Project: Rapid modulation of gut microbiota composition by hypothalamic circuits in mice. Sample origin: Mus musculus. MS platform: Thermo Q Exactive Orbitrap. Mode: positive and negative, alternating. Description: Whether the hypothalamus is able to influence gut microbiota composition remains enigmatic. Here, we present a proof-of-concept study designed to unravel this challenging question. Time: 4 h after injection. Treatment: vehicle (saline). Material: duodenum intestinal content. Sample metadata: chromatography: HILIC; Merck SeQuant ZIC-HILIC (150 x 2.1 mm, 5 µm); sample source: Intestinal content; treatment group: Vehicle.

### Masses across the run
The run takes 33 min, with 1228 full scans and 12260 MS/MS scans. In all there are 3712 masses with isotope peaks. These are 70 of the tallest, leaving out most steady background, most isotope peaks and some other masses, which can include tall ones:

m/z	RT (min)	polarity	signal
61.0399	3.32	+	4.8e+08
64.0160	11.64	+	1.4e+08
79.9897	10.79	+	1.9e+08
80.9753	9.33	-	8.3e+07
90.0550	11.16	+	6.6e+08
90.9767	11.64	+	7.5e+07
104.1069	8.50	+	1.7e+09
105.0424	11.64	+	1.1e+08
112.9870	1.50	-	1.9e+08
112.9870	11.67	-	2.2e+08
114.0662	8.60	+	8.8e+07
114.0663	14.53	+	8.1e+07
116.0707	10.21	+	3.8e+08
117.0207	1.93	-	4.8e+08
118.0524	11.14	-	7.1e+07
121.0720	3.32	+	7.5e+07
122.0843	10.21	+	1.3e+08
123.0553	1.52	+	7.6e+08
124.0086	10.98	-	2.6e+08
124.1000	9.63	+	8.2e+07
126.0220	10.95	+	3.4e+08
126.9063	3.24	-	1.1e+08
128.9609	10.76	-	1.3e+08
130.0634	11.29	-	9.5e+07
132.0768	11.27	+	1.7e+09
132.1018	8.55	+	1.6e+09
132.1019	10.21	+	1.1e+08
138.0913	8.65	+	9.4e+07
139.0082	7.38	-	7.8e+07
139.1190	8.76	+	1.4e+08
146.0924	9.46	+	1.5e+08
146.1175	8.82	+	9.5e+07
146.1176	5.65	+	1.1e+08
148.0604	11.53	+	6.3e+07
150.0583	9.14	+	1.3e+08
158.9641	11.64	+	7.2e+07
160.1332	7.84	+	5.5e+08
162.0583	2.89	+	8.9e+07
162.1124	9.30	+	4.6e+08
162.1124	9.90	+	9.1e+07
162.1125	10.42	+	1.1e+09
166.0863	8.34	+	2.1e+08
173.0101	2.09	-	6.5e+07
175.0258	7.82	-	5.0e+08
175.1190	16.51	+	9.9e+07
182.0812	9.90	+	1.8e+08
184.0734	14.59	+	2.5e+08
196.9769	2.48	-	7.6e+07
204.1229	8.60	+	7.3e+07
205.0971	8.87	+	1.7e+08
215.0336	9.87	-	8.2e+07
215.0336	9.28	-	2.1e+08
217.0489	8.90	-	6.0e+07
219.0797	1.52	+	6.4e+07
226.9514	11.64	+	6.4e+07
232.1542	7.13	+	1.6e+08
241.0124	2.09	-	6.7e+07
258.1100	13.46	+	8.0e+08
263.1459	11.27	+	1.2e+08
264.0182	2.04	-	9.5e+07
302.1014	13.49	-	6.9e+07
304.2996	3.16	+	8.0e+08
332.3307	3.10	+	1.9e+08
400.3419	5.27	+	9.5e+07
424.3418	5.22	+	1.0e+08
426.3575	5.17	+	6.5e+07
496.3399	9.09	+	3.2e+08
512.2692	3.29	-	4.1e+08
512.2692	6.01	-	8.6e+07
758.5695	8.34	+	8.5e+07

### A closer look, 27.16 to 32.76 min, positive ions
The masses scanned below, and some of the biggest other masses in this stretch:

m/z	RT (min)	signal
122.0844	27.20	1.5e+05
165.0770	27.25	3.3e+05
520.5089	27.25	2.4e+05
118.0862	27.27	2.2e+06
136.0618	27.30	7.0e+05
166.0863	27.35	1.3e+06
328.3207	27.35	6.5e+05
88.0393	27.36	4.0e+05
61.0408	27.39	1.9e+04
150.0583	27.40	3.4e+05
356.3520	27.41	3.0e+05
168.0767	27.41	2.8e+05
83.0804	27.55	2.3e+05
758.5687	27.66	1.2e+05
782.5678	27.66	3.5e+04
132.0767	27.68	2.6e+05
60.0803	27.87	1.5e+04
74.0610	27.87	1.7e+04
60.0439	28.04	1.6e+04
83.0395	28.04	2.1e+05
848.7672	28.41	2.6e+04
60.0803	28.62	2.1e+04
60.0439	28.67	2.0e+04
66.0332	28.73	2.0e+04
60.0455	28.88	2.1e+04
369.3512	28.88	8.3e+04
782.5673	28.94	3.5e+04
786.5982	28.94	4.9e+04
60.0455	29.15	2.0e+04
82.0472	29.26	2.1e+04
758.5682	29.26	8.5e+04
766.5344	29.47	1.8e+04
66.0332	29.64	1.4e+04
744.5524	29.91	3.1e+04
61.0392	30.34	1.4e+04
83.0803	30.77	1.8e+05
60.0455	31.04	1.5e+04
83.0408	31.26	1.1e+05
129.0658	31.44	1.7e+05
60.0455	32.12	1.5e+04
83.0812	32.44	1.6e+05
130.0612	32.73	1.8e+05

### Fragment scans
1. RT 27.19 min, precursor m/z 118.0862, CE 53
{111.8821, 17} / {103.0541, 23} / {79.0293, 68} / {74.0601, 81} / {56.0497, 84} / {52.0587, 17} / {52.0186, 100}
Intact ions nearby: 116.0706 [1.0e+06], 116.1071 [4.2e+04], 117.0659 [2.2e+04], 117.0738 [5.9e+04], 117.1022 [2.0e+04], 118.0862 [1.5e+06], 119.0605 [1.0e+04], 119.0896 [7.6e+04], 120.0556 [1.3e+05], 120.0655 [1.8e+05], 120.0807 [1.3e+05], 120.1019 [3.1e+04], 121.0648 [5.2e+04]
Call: Composition C5H12NO2+; not identified further.
Peak assignments:
52.0186 = C3H2N+
56.0497 = C3H6N+
74.0601 = C3H8NO+

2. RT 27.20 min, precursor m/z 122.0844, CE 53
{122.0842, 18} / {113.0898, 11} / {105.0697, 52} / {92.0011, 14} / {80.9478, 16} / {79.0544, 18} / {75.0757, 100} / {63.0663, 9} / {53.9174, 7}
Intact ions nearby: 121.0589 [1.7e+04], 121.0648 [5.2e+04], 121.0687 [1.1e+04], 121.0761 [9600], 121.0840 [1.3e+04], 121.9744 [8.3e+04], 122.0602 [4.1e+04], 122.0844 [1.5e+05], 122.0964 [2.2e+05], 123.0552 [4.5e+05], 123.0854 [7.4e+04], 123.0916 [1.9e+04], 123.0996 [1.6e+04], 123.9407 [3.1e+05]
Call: Low-mass fragments fit 79.0544 C6H7+. The spectrum may be mixed.

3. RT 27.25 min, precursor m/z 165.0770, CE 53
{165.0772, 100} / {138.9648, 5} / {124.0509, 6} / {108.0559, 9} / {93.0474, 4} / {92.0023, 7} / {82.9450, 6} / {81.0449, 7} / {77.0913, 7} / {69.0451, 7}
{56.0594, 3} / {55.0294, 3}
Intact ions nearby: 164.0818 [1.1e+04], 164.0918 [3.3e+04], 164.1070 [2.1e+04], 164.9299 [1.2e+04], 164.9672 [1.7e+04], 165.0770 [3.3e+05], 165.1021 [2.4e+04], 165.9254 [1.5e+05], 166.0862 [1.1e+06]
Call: Composition C7H9N4O+; not identified further.
Peak assignments:
55.0294 = C2H3N2+
69.0451 = C3H5N2+
81.0449 = C4H5N2+
108.0559 = C5H6N3+
124.0509 = C5H6N3O+
165.0772 = C7H9N4O+ precursor

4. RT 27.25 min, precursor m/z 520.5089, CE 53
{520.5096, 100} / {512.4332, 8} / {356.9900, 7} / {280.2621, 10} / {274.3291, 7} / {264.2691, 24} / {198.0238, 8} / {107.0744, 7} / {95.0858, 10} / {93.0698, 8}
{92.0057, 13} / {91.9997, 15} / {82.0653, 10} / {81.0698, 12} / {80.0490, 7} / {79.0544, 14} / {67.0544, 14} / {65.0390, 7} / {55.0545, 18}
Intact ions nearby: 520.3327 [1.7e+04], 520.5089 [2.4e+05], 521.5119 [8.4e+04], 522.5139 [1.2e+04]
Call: [M+H-H2O]+ of Cer 18:1;O2/16:0, C34H67NO3 (rule-based lipid annotation). Double-bond positions are not determined.
Peak assignments:
55.0545 = C4H7+
65.0390 = C5H5+
67.0544 = C5H7+
79.0544 = C6H7+
80.0490 = C5H6N+
81.0698 = C6H9+
82.0653 = C5H8N+
93.0698 = C7H9+
95.0858 = C7H11+
264.2691 = C18H34N+
520.5096 = C34H66NO2+ precursor

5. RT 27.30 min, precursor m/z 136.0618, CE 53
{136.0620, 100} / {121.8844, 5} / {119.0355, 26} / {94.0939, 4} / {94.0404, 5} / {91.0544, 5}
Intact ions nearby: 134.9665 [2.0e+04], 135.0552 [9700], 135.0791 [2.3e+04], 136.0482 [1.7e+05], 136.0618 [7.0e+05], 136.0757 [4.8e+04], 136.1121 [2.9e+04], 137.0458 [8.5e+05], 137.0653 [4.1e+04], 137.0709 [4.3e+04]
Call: Composition C5H6N5+; not identified further.
Peak assignments:
94.0404 = C4H4N3+
119.0355 = C5H3N4+
136.0620 = C5H6N5+ precursor

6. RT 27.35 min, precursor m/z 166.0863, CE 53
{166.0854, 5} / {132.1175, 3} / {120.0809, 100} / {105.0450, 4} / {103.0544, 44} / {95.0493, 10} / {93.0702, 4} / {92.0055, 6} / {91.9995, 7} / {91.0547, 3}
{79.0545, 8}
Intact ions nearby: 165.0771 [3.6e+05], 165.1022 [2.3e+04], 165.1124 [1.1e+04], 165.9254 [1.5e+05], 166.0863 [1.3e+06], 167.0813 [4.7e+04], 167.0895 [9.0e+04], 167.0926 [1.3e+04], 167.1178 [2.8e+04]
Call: [M+H]+, C9H11NO2, NC(Cc1ccccc1)C(=O)O, Phenylalanine [level 2].
Peak assignments:
79.0545 = C6H7+ (*c1ccccc1)
91.0547 = C7H7+ benzyl/tropylium
93.0702 = C7H9+ (*Cc1ccccc1)
95.0493 = C6H7O+
103.0544 = C8H7+
120.0809 = C8H10N+ phenylalanine immonium
166.0854 = C9H12NO2+ precursor

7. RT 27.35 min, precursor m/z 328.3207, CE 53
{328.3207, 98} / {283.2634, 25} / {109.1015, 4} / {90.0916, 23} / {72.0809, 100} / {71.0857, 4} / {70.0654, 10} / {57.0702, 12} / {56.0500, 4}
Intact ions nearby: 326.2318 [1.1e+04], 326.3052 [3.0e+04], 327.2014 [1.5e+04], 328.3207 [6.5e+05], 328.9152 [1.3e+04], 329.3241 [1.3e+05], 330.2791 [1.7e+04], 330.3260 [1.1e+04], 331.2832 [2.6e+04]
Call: Ion C20H42NO2+, likely [M+H]+ of C20H41NO2; structure open. Class: Fatty Acyls.
Chance of each structure for C20H41NO2 [M+H]+:
2-(dimethylamino)ethyl hexadecanoate, CCCCCCCCCCCCCCCC(=O)OCCN(C)C, p=0.16
1-(dimethylamino)ethyl hexadecanoate, CCCCCCCCCCCCCCCC(=O)OC(C)N(C)C, p=0.09
other, p=0.75
Peak assignments:
56.0500 = C3H6N+
57.0702 = C4H9+
70.0654 = C4H8N+
71.0857 = C5H11+
72.0809 = C4H10N+
90.0916 = C4H12NO+
283.2634 = C18H35O2+
328.3207 = C20H42NO2+ precursor

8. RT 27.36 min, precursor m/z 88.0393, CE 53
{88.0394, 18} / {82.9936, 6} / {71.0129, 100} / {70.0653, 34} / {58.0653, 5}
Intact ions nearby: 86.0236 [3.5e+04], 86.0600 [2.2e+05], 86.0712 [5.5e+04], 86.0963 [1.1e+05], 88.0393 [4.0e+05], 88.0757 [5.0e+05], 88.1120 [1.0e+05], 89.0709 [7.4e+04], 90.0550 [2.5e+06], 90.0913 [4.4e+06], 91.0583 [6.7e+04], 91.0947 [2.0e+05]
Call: Composition C3H6NO2+; not identified further.
Peak assignments:
71.0129 = C3H3O2+
88.0394 = C3H6NO2+ precursor

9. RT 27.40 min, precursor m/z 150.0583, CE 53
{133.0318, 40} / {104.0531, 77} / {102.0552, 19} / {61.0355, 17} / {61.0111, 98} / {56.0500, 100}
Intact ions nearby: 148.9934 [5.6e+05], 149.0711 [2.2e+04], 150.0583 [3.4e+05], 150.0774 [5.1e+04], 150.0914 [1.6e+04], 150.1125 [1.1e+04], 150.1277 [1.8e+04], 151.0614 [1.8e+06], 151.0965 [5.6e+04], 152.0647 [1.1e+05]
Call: Putatively Methionine (C5H11NO2S, [M+H]+): CSCCC(N)C(=O)O.
Peak assignments:
56.0500 = C3H6N+
61.0111 = C2H5S+
102.0552 = C4H8NO2+
104.0531 = C4H10NS+
133.0318 = C5H9O2S+

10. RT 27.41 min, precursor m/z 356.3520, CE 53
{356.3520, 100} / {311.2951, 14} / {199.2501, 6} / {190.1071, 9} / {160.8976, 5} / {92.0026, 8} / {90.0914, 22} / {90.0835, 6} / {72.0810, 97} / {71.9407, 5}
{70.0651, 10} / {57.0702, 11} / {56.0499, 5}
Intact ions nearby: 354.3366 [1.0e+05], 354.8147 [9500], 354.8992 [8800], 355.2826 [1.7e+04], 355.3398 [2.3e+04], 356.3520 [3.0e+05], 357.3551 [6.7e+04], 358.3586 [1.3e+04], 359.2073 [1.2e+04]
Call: Ion C22H46NO2+, likely [M+H]+ of C22H45NO2; structure open.
Chance of each structure for C22H45NO2 [M+H]+:
2-(dimethylamino)ethyl octadecanoate, CCCCCCCCCCCCCCCCCC(=O)OCCN(C)C, p=0.28
1-(dimethylamino)ethyl octadecanoate, CCCCCCCCCCCCCCCCCC(=O)OC(C)N(C)C, p=0.04
other, p=0.68
Peak assignments:
56.0499 = C3H6N+
57.0702 = C4H9+
70.0651 = C4H8N+
72.0810 = C4H10N+
90.0914 = C4H12NO+
311.2951 = C20H39O2+
356.3520 = C22H46NO2+ precursor

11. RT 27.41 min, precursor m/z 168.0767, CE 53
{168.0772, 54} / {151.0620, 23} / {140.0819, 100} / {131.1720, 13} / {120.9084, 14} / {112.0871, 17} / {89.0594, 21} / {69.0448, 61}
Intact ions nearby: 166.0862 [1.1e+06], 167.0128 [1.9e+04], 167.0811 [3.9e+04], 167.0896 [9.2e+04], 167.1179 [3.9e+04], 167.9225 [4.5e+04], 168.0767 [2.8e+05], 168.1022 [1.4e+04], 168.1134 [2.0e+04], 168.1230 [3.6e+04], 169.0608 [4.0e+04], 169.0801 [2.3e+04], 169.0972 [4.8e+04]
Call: Composition C7H10N3O2+; not identified further.
Peak assignments:
69.0448 = C3H5N2+
112.0871 = C5H10N3+
140.0819 = C6H10N3O+
168.0772 = C7H10N3O2+ precursor

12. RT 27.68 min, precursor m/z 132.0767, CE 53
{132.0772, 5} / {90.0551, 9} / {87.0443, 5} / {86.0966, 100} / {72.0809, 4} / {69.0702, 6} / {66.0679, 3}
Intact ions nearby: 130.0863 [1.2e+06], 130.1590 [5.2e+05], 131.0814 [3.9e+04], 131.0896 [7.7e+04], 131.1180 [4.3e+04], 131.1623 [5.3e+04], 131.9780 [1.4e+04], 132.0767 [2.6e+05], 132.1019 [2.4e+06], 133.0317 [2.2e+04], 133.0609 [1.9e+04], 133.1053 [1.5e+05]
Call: Composition C4H10N3O2+; not identified further. Much of the strong signal is not assigned to this ion. The spectrum may be mixed.

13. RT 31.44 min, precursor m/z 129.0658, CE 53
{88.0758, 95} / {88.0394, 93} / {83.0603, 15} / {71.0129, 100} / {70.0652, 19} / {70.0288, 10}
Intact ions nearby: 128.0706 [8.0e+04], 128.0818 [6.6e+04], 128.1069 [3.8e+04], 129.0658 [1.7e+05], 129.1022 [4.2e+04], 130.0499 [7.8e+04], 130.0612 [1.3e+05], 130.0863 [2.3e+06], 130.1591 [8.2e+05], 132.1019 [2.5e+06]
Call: Composition C5H9N2O2+; not identified further.
Peak assignments:
70.0288 = C3H4NO+
70.0652 = C4H8N+
71.0129 = C3H3O2+
83.0603 = C4H7N2+
88.0394 = C3H6NO2+

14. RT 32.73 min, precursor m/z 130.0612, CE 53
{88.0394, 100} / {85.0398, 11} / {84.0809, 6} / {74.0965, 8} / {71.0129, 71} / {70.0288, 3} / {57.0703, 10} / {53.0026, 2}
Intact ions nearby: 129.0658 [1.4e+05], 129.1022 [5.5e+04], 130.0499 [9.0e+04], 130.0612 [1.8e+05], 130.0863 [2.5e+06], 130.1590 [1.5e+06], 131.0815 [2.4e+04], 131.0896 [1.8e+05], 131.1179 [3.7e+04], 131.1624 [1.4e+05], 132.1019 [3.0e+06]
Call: Ion C4H8N3O2+, likely [M+H]+ of C4H7N3O2; structure open.
Peak assignments:
71.0129 = C3H3O2+
85.0398 = C3H5N2O+
88.0394 = C3H6NO2+

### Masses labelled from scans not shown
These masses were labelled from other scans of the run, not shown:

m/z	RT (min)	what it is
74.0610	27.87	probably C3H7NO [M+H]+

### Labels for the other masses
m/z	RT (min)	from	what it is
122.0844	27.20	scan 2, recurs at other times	unassigned (perhaps background, or a peak's tail)
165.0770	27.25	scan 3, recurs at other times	C7H9N4O+ (perhaps background, or a peak's tail)
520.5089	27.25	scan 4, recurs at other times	Cer 18:1;O2/16:0, C34H67NO3 [M+H-H2O]+ (perhaps background, or a peak's tail)
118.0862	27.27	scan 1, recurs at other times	C5H12NO2+ (perhaps background, or a peak's tail)
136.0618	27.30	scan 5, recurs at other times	C5H6N5+ (perhaps background, or a peak's tail)
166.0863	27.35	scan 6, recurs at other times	putatively Phenylalanine, C9H11NO2 [M+H]+ (perhaps background, or a peak's tail)
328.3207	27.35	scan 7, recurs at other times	probably C20H41NO2 [M+H]+ (perhaps background, or a peak's tail)
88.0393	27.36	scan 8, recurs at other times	C3H6NO2+ (perhaps background, or a peak's tail)
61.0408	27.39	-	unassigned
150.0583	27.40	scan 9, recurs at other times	putatively Methionine, C5H11NO2S [M+H]+ (perhaps background, or a peak's tail)
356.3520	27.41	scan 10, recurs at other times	probably C22H45NO2 [M+H]+ (perhaps background, or a peak's tail)
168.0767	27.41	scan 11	C7H10N3O2+
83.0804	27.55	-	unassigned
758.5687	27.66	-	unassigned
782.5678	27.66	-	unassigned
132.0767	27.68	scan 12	probably C4H10N3O2+ (the spectrum may be mixed)
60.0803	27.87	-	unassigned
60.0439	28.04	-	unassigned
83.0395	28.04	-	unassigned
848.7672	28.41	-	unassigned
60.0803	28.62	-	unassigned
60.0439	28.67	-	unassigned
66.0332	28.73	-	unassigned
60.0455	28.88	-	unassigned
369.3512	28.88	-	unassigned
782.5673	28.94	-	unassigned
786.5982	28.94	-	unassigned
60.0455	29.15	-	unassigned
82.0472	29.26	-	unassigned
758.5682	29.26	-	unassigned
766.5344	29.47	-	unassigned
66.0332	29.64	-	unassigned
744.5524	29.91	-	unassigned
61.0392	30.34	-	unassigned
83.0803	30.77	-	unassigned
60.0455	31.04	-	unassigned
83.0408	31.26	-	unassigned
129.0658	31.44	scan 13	C5H9N2O2+
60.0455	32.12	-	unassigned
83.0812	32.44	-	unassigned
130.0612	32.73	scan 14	probably C4H7N3O2 [M+H]+